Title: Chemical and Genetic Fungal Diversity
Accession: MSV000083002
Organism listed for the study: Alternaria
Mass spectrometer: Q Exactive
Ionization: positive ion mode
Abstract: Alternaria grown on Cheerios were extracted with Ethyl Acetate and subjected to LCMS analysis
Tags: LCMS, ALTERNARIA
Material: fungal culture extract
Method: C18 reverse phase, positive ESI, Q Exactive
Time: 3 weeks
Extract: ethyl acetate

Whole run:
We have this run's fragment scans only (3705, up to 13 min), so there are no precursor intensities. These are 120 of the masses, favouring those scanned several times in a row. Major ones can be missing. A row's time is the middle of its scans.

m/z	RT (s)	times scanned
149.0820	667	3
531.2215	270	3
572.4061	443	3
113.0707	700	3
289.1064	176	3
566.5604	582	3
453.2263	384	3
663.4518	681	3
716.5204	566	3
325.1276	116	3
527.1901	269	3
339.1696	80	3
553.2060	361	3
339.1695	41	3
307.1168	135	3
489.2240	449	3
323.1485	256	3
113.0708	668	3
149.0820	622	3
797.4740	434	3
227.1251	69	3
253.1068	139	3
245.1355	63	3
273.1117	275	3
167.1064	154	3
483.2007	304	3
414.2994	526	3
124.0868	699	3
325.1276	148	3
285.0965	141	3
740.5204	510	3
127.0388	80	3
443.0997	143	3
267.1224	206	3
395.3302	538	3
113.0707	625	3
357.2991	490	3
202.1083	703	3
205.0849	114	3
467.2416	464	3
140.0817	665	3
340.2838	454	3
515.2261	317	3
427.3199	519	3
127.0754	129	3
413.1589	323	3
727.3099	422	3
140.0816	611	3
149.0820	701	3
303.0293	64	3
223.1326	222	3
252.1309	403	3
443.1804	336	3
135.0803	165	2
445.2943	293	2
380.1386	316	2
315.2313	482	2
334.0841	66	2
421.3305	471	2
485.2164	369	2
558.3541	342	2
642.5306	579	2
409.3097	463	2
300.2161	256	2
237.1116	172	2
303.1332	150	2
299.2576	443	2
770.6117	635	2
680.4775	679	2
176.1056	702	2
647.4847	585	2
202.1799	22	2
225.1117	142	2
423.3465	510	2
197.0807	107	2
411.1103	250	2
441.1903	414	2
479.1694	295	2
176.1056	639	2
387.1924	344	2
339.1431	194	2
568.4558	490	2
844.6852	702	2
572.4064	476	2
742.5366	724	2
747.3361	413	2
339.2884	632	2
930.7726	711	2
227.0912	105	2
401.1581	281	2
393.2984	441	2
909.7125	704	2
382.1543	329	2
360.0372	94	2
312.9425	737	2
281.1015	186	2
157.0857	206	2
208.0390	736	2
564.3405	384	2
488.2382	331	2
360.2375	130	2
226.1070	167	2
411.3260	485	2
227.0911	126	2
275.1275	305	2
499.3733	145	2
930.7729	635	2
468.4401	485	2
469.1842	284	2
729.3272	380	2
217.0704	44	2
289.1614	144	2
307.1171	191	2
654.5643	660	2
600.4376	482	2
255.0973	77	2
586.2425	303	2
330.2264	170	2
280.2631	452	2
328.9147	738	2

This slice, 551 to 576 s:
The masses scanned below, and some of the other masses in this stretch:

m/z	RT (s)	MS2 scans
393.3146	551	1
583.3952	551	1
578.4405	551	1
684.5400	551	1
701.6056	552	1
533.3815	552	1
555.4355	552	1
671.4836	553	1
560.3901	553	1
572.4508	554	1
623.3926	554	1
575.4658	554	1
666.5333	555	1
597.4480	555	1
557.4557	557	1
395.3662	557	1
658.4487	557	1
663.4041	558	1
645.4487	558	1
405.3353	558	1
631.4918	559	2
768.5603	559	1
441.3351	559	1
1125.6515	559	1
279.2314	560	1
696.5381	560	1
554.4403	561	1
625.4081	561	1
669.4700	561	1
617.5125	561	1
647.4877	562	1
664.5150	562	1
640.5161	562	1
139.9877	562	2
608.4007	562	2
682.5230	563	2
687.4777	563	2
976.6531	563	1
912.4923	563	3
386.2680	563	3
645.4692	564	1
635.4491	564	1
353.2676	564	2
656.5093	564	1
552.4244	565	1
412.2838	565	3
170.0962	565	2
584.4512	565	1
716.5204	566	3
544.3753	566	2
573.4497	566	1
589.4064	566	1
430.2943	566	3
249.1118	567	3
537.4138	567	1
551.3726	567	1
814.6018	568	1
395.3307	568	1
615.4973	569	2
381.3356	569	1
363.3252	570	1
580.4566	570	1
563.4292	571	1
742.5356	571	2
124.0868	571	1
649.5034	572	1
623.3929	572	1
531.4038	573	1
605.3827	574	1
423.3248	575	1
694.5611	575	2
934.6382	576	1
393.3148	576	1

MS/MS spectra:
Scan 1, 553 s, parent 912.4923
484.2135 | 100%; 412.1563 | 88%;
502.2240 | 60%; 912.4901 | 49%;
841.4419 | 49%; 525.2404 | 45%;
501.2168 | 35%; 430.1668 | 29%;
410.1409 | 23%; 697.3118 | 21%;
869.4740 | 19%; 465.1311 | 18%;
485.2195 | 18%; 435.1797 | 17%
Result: Unknown.

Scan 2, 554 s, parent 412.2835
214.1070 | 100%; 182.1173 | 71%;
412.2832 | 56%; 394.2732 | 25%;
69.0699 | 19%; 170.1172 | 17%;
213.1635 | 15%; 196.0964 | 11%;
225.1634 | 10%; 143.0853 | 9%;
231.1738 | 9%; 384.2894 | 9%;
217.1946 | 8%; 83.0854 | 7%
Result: The ion is C26H38NO3+. Likely class: Prenol lipids.
Assigned peaks: 69.0699 C5H9+; 83.0854 C6H11+; 143.0853 C11H11+; 170.1172 C9H16NO2+; 182.1173 C10H16NO2+; 196.0964 C10H14NO3+; 213.1635 C16H21+; 217.1946 C16H25+; 225.1634 C17H21+; 231.1738 C16H23O+; 384.2894 C25H38NO2+ (CO lost); 394.2732 C26H36NO2+ (H2O lost); 412.2832 C26H38NO3+ (precursor)

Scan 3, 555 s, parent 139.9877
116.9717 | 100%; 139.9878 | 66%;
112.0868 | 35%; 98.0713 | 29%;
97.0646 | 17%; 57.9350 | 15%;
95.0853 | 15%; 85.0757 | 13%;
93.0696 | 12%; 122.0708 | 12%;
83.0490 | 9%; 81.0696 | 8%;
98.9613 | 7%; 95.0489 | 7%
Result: Reads as inorganic or metal-containing ion. This scan alone may not settle the call.

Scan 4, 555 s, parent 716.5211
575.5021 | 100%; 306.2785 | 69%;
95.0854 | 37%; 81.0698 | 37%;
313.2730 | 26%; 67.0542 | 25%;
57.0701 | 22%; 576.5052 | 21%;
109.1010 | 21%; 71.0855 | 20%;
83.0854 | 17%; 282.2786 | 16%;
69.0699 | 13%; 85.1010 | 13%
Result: Lipid: PE 34:2 (C39H74NO8P, [M+H]+).
Assigned peaks: 57.0701 C4H9+; 67.0542 C5H7+; 69.0699 C5H9+; 71.0855 C5H11+; 81.0698 C6H9+; 83.0854 C6H11+; 85.1010 C6H13+; 95.0854 C7H11+; 109.1010 C8H13+; 282.2786 C18H36NO+; 306.2785 C20H36NO+; 313.2730 C19H37O3+; 575.5021 C37H67O4+

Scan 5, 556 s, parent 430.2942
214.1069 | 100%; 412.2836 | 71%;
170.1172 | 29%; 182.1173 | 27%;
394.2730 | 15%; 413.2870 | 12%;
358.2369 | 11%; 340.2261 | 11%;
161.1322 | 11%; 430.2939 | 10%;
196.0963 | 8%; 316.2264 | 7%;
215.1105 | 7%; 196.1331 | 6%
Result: Level 2: C26H39NO4 | [M+H]+ | CCC(C)c1c(O)c(C(=O)C2C3C(C)CC(C)CC3C=CC2C2(C)OC2C)c(O)n1C.
Assigned peaks: 161.1322 C12H17+; 170.1172 C9H16NO2+; 182.1173 C10H16NO2+; 196.0963 C10H14NO3+; 196.1331 C11H18NO2+; 214.1069 C10H16NO4+; 316.2264 C20H30NO2+; 340.2261 C22H30NO2+ (C4H10O2 lost); 358.2369 C22H32NO3+ (C4H8O lost); 394.2730 C26H36NO2+ (2 H2O lost); 412.2836 C26H38NO3+ (H2O lost); 430.2939 C26H40NO4+ (precursor)

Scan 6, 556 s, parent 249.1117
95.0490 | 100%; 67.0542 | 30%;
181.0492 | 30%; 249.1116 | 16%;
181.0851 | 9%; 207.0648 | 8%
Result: The ion is C14H17O4+.
Assigned peaks: 67.0542 C5H7+; 95.0490 C6H7O+; 181.0492 C9H9O4+ (C5H8 lost); 181.0851 C10H13O3+ (C4H4O lost); 207.0648 C11H11O4+ (C3H6 lost); 249.1116 C14H17O4+ (precursor)

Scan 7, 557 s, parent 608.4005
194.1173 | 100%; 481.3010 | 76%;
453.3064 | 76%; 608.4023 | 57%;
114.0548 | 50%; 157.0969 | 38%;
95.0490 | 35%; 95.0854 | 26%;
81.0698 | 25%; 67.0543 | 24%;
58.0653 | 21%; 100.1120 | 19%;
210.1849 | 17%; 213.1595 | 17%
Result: Likely formula C31H53N5O7 ([M+H]+, ion C31H54N5O7+). Likely class: Peptidomimetics.
Structure candidates for C31H53N5O7 [M+H]+, most likely first: 0.10 CCC(C)C1NC(=O)C2CCCN2C(=O)C(C(C)CC)OC(=O)CCNC(=O)C(C)N(C)C(=O)C(C(C)CC)N(C)C1=O; 0.06 CCC(C)C1N=C(O)C2CCCN2C(=O)C(CC(C)C)OC(=O)CCN=C(O)C(C)N(C)C(=O)C(C(C)CC)N(C)C1=O; 0.84 other
Assigned peaks: 58.0653 C3H8N+; 67.0543 C5H7+; 81.0698 C6H9+; 95.0490 C6H7O+; 95.0854 C7H11+; 100.1120 C6H14N+; 114.0548 C5H8NO2+; 157.0969 C7H13N2O2+; 194.1173 C11H16NO2+; 210.1849 C13H24NO+; 213.1595 C11H21N2O2+; 453.3064 C23H41N4O5+; 481.3010 C24H41N4O6+; 608.4023 C31H54N5O7+ (precursor)

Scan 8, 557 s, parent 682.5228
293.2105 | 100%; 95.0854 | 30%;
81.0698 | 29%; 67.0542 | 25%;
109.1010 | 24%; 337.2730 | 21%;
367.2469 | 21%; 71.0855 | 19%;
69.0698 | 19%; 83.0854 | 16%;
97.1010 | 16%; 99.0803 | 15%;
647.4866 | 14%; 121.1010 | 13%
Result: Tentative composition C39H72NO8+.
Assigned peaks: 67.0542 C5H7+; 69.0698 C5H9+; 71.0855 C5H11+; 81.0698 C6H9+; 83.0854 C6H11+; 95.0854 C7H11+; 97.1010 C7H13+; 99.0803 C6H11O+; 109.1010 C8H13+; 121.1010 C9H13+; 293.2105 C18H29O3+; 337.2730 C21H37O3+; 367.2469 C21H35O5+; 647.4866 C39H67O7+ (H2O + NH3 lost)

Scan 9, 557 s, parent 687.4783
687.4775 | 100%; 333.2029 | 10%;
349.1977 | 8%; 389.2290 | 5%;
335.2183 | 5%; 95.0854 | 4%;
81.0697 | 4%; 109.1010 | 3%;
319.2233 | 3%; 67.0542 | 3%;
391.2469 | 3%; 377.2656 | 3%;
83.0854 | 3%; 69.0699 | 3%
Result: Candidate ion formulas, none certain: C39H68NaO8+ 0.14. Fragments with one fitting formula: 109.1010 C8H13+, 95.0854 C7H11+, 83.0854 C6H11+, 81.0697 C6H9+, 69.0699 C5H9+, 67.0542 C5H7+.

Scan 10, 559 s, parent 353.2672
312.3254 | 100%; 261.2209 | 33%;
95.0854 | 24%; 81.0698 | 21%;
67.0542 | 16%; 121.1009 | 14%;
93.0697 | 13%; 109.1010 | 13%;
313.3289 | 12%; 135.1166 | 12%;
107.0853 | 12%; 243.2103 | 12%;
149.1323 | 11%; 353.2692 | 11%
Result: The ion is C21H37O4+.
Assigned peaks: 67.0542 C5H7+; 81.0698 C6H9+; 93.0697 C7H9+; 95.0854 C7H11+; 107.0853 C8H11+; 109.1010 C8H13+; 121.1009 C9H13+; 135.1166 C10H15+; 149.1323 C11H17+; 243.2103 C18H27+; 261.2209 C18H29O+ (C3H8O3 lost); 353.2692 C21H37O4+ (precursor)

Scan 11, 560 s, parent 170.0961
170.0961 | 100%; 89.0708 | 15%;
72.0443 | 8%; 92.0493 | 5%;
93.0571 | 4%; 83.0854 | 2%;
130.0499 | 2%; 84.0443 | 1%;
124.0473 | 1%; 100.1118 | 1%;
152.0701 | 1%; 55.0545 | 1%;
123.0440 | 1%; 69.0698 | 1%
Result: The ion is C12H12N+.

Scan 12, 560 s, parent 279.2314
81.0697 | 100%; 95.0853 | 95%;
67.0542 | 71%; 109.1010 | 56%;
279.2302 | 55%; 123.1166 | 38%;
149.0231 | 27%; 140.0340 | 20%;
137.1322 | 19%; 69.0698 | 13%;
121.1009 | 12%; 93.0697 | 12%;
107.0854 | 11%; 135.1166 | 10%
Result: The ion is C18H31O2+. Likely class: Fatty Acyls.
Assigned peaks: 67.0542 C5H7+; 69.0698 C5H9+; 81.0697 C6H9+; 93.0697 C7H9+; 95.0853 C7H11+; 107.0854 C8H11+; 109.1010 C8H13+; 121.1009 C9H13+; 123.1166 C9H15+; 135.1166 C10H15+; 137.1322 C10H17+; 279.2302 C18H31O2+ (precursor)

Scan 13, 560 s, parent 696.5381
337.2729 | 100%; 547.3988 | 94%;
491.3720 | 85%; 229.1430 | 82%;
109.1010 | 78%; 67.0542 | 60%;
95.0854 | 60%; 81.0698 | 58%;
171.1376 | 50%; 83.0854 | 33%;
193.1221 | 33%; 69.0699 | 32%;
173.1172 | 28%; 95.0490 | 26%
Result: Candidate ion formulas, none certain: C40H74NO8+ 0.35. Fragments with one fitting formula: 173.1172 C9H17O3+, 171.1376 C10H19O2+, 109.1010 C8H13+, 95.0854 C7H11+, 95.0490 C6H7O+, 83.0854 C6H11+, 81.0698 C6H9+, 69.0699 C5H9+, 67.0542 C5H7+.

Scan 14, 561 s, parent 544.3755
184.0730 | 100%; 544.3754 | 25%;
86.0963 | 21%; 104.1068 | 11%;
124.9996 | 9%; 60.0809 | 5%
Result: The ion is C29H55NO6P+.
Structure candidates for C29H55NO6P [M]+, most likely first: 0.11 CC1CC=CCCC=CCCCCCCCCCCCCC(OP(=O)(O)OCC[N+](C)(C)C)CC(=O)O1; 0.89 other
Assigned peaks: 60.0809 C3H10N+; 86.0963 C5H12N+; 104.1068 C5H14NO+; 124.9996 C2H6O4P+; 184.0730 C5H15NO4P+; 544.3754 C29H55NO6P+ (precursor)

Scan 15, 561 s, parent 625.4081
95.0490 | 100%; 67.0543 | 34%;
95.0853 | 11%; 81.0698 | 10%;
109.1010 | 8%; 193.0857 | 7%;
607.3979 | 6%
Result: Tentative composition C38H57O7+.
Assigned peaks: 67.0543 C5H7+; 81.0698 C6H9+; 95.0490 C6H7O+; 95.0853 C7H11+; 109.1010 C8H13+; 193.0857 C11H13O3+; 607.3979 C38H55O6+ (H2O lost)

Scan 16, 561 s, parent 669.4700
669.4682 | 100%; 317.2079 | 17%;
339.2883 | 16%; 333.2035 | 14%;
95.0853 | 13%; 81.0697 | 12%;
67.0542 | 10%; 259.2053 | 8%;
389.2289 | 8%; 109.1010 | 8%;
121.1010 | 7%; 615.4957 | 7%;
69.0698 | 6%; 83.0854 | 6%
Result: Tentative composition C39H66NaO7+. This ion alone may not settle the call.
Assigned peaks: 67.0542 C5H7+; 69.0698 C5H9+; 81.0697 C6H9+; 83.0854 C6H11+; 95.0853 C7H11+; 109.1010 C8H13+; 121.1010 C9H13+; 259.2053 C18H27O+; 317.2079 C18H30NaO3+; 333.2035 C18H30NaO4+; 339.2883 C21H39O3+; 389.2289 C21H34NaO5+; 669.4682 C39H66NaO7+ (precursor)

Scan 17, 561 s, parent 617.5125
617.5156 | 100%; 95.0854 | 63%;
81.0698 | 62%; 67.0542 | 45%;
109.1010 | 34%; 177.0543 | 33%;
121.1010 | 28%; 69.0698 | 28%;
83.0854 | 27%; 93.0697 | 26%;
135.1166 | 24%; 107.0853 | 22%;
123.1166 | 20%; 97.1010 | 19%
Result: Tentative composition C39H69O5+.
Assigned peaks: 67.0542 C5H7+; 69.0698 C5H9+; 81.0698 C6H9+; 83.0854 C6H11+; 93.0697 C7H9+; 95.0854 C7H11+; 97.1010 C7H13+; 107.0853 C8H11+; 109.1010 C8H13+; 121.1010 C9H13+; 123.1166 C9H15+; 135.1166 C10H15+; 177.0543 C10H9O3+; 617.5156 C39H69O5+ (precursor)

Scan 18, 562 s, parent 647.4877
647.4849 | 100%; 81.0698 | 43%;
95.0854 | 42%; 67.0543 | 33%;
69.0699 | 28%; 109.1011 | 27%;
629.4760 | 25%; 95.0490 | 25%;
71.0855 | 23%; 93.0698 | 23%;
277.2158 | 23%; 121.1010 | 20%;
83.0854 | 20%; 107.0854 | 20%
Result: Tentative composition C39H67O7+.
Assigned peaks: 67.0543 C5H7+; 69.0699 C5H9+; 71.0855 C5H11+; 81.0698 C6H9+; 83.0854 C6H11+; 93.0698 C7H9+; 95.0490 C6H7O+; 95.0854 C7H11+; 107.0854 C8H11+; 109.1011 C8H13+; 121.1010 C9H13+; 277.2158 C18H29O2+; 629.4760 C39H65O6+ (H2O lost); 647.4849 C39H67O7+ (precursor)

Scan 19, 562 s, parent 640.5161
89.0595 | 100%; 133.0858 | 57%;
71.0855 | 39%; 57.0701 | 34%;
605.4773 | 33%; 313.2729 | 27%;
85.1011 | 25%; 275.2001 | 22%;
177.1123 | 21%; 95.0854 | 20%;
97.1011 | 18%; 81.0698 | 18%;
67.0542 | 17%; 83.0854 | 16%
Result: Likely formula C37H66O7 ([M+NH4]+, ion C37H70NO7+).
Assigned peaks: 57.0701 C4H9+; 67.0542 C5H7+; 71.0855 C5H11+; 81.0698 C6H9+; 83.0854 C6H11+; 85.1011 C6H13+; 95.0854 C7H11+; 97.1011 C7H13+; 275.2001 C18H27O2+; 313.2729 C19H37O3+; 605.4773 C37H65O6+ (H2O + NH3 lost)

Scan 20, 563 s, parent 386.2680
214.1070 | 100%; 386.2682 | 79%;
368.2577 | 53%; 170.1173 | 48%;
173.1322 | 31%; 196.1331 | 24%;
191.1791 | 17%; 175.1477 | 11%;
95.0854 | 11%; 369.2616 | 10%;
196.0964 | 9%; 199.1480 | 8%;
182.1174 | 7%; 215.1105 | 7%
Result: Likely formula C24H35NO3 ([M+H]+, ion C24H36NO3+).
Assigned peaks: 95.0854 C7H11+; 170.1173 C9H16NO2+; 173.1322 C13H17+; 175.1477 C13H19+; 182.1174 C10H16NO2+; 191.1791 C14H23+; 196.0964 C10H14NO3+; 196.1331 C11H18NO2+; 199.1480 C15H19+; 368.2577 C24H34NO2+ (H2O lost); 386.2682 C24H36NO3+ (precursor)

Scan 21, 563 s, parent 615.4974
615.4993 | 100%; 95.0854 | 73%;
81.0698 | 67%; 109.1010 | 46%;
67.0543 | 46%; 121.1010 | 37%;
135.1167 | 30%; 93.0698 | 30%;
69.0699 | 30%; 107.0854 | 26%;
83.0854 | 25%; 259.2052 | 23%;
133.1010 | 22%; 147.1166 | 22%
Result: The ion is C39H67O5+. Likely class: Glycerolipids.
Assigned peaks: 67.0543 C5H7+; 69.0699 C5H9+; 81.0698 C6H9+; 83.0854 C6H11+; 93.0698 C7H9+; 95.0854 C7H11+; 107.0854 C8H11+; 109.1010 C8H13+; 121.1010 C9H13+; 133.1010 C10H13+; 135.1167 C10H15+; 147.1166 C11H15+; 259.2052 C18H27O+; 615.4993 C39H67O5+ (precursor)

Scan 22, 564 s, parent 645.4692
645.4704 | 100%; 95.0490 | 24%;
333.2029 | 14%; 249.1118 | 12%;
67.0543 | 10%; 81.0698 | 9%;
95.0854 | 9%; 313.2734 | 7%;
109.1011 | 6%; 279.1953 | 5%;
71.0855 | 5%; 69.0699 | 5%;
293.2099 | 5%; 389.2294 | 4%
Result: Appears at about the same time as scan 19, and together they fit one molecule, C37H66O7, as [M+NH4]+ there and [M+Na]+ here. The ion is then C37H66NaO7+.
Assigned peaks: 67.0543 C5H7+; 69.0699 C5H9+; 71.0855 C5H11+; 81.0698 C6H9+; 95.0490 C6H7O+; 95.0854 C7H11+; 109.1011 C8H13+; 249.1118 C14H17O4+; 279.1953 C17H27O3+; 293.2099 C18H29O3+; 313.2734 C19H37O3+; 333.2029 C18H30NaO4+; 389.2294 C21H34NaO5+; 645.4704 C37H66NaO7+ (precursor)

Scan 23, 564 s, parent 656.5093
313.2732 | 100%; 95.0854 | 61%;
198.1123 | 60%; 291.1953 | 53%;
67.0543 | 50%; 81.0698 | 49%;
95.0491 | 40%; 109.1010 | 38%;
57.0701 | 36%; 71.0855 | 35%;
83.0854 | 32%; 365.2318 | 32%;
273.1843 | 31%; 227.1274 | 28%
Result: Tentative composition C37H70NO8+.
Assigned peaks: 57.0701 C4H9+; 67.0543 C5H7+; 71.0855 C5H11+; 81.0698 C6H9+; 83.0854 C6H11+; 95.0491 C6H7O+; 95.0854 C7H11+; 109.1010 C8H13+; 198.1123 C10H16NO3+; 227.1274 C12H19O4+; 273.1843 C18H25O2+; 291.1953 C18H27O3+; 313.2732 C19H37O3+

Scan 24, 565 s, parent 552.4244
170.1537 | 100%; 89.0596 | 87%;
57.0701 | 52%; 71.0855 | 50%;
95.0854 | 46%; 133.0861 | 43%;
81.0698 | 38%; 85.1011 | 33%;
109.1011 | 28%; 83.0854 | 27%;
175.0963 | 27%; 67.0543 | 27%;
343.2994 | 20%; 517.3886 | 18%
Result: Tentative composition C32H58NO6+.
Assigned peaks: 57.0701 C4H9+; 67.0543 C5H7+; 71.0855 C5H11+; 81.0698 C6H9+; 83.0854 C6H11+; 85.1011 C6H13+; 95.0854 C7H11+; 109.1011 C8H13+; 170.1537 C10H20NO+; 175.0963 C8H15O4+; 343.2994 C24H39O+; 517.3886 C32H53O5+ (H2O + NH3 lost)

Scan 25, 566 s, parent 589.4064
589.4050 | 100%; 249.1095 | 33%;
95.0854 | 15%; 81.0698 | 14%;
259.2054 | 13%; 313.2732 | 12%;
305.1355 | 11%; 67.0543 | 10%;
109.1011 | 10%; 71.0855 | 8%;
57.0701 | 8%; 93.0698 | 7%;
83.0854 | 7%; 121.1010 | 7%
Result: Likely formula C33H58O7 ([M+Na]+, ion C33H58NaO7+).
Assigned peaks: 57.0701 C4H9+; 67.0543 C5H7+; 71.0855 C5H11+; 81.0698 C6H9+; 83.0854 C6H11+; 93.0698 C7H9+; 95.0854 C7H11+; 109.1011 C8H13+; 121.1010 C9H13+; 249.1095 C12H18NaO4+; 259.2054 C18H27O+; 305.1355 C15H22NaO5+; 313.2732 C19H37O3+; 589.4050 C33H58NaO7+ (precursor)

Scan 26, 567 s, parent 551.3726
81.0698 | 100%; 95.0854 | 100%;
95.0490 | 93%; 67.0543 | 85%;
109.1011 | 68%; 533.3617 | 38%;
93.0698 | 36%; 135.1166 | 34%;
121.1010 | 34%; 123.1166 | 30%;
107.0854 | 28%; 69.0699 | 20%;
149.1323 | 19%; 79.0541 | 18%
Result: Tentative composition C35H51O5+.
Assigned peaks: 67.0543 C5H7+; 69.0699 C5H9+; 79.0541 C6H7+; 81.0698 C6H9+; 93.0698 C7H9+; 95.0490 C6H7O+; 95.0854 C7H11+; 107.0854 C8H11+; 109.1011 C8H13+; 121.1010 C9H13+; 123.1166 C9H15+; 135.1166 C10H15+; 149.1323 C11H17+; 533.3617 C35H49O4+ (H2O lost)

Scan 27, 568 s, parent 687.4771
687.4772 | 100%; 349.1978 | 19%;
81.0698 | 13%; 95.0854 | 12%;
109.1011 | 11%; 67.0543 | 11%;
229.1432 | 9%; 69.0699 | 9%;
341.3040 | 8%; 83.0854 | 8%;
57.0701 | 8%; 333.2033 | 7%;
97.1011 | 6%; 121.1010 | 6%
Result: Candidate ion formulas, none certain: C39H68NaO8+ 0.09. Fragments with one fitting formula: 121.1010 C9H13+, 109.1011 C8H13+, 97.1011 C7H13+, 95.0854 C7H11+, 83.0854 C6H11+, 81.0698 C6H9+, 69.0699 C5H9+, 67.0543 C5H7+, 57.0701 C4H9+.

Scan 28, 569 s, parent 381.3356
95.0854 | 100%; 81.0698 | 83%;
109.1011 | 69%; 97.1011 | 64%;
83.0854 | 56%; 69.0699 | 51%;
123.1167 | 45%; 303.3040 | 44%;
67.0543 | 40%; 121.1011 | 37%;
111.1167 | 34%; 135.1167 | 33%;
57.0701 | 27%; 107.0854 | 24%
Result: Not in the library, but it fragments like FA 22:1 offset by +42.0106 = +C2H2O. Formula C24H44O3, [M+H]+. Reads as an acetyl group added. The scaffold is a hypothesis.
Assigned peaks: 57.0701 C4H9+; 67.0543 C5H7+; 69.0699 C5H9+; 81.0698 C6H9+; 83.0854 C6H11+; 95.0854 C7H11+; 97.1011 C7H13+; 107.0854 C8H11+; 109.1011 C8H13+; 111.1167 C8H15+; 121.1011 C9H13+; 123.1167 C9H15+; 135.1167 C10H15+; 303.3040 C22H39+ (C2H6O3 lost)

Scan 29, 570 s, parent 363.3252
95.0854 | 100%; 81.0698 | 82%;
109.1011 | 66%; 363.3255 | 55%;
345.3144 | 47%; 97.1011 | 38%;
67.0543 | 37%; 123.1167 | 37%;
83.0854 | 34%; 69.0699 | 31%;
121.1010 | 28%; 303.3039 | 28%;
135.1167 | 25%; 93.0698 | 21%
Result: Comes out with scan 28, and together they fit one molecule, C24H44O3, as [M+H]+ there and [M+H-H2O]+ here. Tentatively the lipid FA 24:2;O (C24H44O3, [M+H-H2O]+).
Assigned peaks: 67.0543 C5H7+; 69.0699 C5H9+; 81.0698 C6H9+; 83.0854 C6H11+; 93.0698 C7H9+; 95.0854 C7H11+; 97.1011 C7H13+; 109.1011 C8H13+; 121.1010 C9H13+; 123.1167 C9H15+; 135.1167 C10H15+; 303.3039 C22H39+ (C2H4O2 lost); 345.3144 C24H41O+ (H2O lost); 363.3255 C24H43O2+ (precursor)

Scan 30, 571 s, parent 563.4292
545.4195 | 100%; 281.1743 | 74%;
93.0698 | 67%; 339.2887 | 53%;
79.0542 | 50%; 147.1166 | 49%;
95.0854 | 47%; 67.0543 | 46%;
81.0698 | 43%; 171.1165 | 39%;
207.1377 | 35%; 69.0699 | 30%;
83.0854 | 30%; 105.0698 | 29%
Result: Tentative composition C34H59O6+.
Assigned peaks: 67.0543 C5H7+; 69.0699 C5H9+; 79.0542 C6H7+; 81.0698 C6H9+; 83.0854 C6H11+; 93.0698 C7H9+; 95.0854 C7H11+; 105.0698 C8H9+; 147.1166 C11H15+; 171.1165 C13H15+; 207.1377 C13H19O2+; 281.1743 C16H25O4+; 339.2887 C21H39O3+; 545.4195 C34H57O5+ (H2O lost)

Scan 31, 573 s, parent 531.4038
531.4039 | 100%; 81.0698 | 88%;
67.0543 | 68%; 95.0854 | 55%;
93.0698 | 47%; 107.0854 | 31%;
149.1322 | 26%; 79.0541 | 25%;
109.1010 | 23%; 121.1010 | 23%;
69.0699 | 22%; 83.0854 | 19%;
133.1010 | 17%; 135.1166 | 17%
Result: The ion is C33H55O5+.
Assigned peaks: 67.0543 C5H7+; 69.0699 C5H9+; 79.0541 C6H7+; 81.0698 C6H9+; 83.0854 C6H11+; 93.0698 C7H9+; 95.0854 C7H11+; 107.0854 C8H11+; 109.1010 C8H13+; 121.1010 C9H13+; 133.1010 C10H13+; 135.1166 C10H15+; 149.1322 C11H17+; 531.4039 C33H55O5+ (precursor)

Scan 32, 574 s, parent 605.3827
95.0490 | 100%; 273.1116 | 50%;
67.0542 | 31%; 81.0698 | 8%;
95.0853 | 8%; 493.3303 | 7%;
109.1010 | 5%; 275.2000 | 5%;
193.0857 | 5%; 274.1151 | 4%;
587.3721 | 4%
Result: The ion is C38H53O6+.
Assigned peaks: 67.0542 C5H7+; 81.0698 C6H9+; 95.0490 C6H7O+; 95.0853 C7H11+; 109.1010 C8H13+; 193.0857 C11H13O3+; 273.1116 C16H17O4+; 275.2000 C18H27O2+; 493.3303 C32H45O4+; 587.3721 C38H51O5+ (H2O lost)

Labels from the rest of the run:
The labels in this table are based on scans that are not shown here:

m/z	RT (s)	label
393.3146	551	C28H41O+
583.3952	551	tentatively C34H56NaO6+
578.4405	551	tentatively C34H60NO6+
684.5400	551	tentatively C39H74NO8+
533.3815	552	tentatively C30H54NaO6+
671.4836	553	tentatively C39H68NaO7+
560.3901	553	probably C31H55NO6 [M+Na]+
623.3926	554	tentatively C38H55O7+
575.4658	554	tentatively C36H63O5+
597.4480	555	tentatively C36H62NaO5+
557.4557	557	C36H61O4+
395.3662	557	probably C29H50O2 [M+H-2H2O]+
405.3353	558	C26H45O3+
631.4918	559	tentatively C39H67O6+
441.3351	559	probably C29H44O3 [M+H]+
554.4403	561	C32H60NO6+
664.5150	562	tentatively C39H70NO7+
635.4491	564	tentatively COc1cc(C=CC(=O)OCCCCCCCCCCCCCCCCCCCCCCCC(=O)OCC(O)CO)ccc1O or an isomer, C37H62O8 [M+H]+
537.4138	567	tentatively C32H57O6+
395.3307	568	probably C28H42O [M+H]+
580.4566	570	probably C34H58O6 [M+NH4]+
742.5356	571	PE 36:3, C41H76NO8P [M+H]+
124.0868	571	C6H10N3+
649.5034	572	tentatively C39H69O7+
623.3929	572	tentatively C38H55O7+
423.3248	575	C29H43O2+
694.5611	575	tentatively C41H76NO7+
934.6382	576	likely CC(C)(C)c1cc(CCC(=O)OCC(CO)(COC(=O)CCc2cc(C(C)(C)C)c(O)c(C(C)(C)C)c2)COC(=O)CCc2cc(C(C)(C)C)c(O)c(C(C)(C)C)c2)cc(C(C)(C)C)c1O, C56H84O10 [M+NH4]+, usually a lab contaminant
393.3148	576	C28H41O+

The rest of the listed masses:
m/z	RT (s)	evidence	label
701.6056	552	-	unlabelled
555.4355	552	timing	probably [M+NH4]+ of the molecule that gives 560.3901 (C31H55NO6)
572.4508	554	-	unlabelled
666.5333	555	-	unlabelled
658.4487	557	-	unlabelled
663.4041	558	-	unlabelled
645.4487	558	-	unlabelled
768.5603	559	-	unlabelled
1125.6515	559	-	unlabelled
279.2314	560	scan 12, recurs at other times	C18H31O2+ (perhaps background, or a peak's tail)
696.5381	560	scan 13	unlabelled
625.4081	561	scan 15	tentatively C38H57O7+
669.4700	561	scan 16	tentatively C39H66NaO7+
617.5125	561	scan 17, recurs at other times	tentatively C39H69O5+ (perhaps background, or a peak's tail)
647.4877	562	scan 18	tentatively C39H67O7+
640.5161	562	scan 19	probably C37H66O7 [M+NH4]+
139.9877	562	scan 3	probably an inorganic or metal-containing ion
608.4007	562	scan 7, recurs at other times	probably C31H53N5O7 [M+H]+ (perhaps background, or a peak's tail)
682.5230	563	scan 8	tentatively C39H72NO8+
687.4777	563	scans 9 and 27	unlabelled
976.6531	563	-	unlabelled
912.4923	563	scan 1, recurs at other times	unlabelled (perhaps background, or a peak's tail)
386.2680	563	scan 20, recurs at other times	probably C24H35NO3 [M+H]+ (perhaps background, or a peak's tail)
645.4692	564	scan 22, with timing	probably [M+Na]+ of the molecule that gives 640.5161 (C37H66O7)
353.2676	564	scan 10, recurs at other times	C21H37O4+ (perhaps background, or a peak's tail)
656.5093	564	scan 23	tentatively C37H70NO8+
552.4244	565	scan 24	tentatively C32H58NO6+
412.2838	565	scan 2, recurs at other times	C26H38NO3+ (perhaps background, or a peak's tail)
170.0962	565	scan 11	probably C12H12N+
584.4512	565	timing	probably [M+NH4]+ of the molecule that gives 589.4064 (C33H58O7)
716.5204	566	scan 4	PE 34:2, C39H74NO8P [M+H]+
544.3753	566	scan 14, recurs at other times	C29H55NO6P+ (perhaps background, or a peak's tail)
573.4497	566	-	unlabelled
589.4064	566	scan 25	probably C33H58O7 [M+Na]+
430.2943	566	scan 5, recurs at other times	putatively CCC(C)c1c(O)c(C(=O)C2C3C(C)CC(C)CC3C=CC2C2(C)OC2C)c(O)n1C, C26H39NO4 [M+H]+ (perhaps background, or a peak's tail)
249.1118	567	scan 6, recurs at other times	C14H17O4+ (perhaps background, or a peak's tail)
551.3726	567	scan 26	tentatively C35H51O5+
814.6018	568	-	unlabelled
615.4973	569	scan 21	C39H67O5+
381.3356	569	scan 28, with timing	probably [M+H]+ of the molecule that gives 363.3252 (tentatively FA 24:2;O)
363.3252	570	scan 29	tentatively FA 24:2;O, C24H44O3 [M+H-H2O]+
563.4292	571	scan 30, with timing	probably [M+H]+ of the molecule that gives 580.4566 (C34H58O6)
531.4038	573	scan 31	C33H55O5+
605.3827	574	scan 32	C38H53O6+

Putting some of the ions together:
- At 553 s, 2 masses probably come from one molecule, C31H55NO6: 560.3901 [M+Na]+ and 555.4355 [M+NH4]+.
- At 562 s, 2 masses probably come from one molecule, C37H66O7: 640.5161 [M+NH4]+ and 645.4692 [M+Na]+.
- At 566 s, 2 masses probably come from one molecule, C33H58O7: 589.4064 [M+Na]+ and 584.4512 [M+NH4]+.
- At 570 s, 2 masses probably come from one molecule, tentatively FA 24:2;O (C24H44O3): 363.3252 [M+H-H2O]+ and 381.3356 [M+H]+.
- At 570 s, 2 masses probably come from one molecule, C34H58O6: 580.4566 [M+NH4]+ and 563.4292 [M+H]+.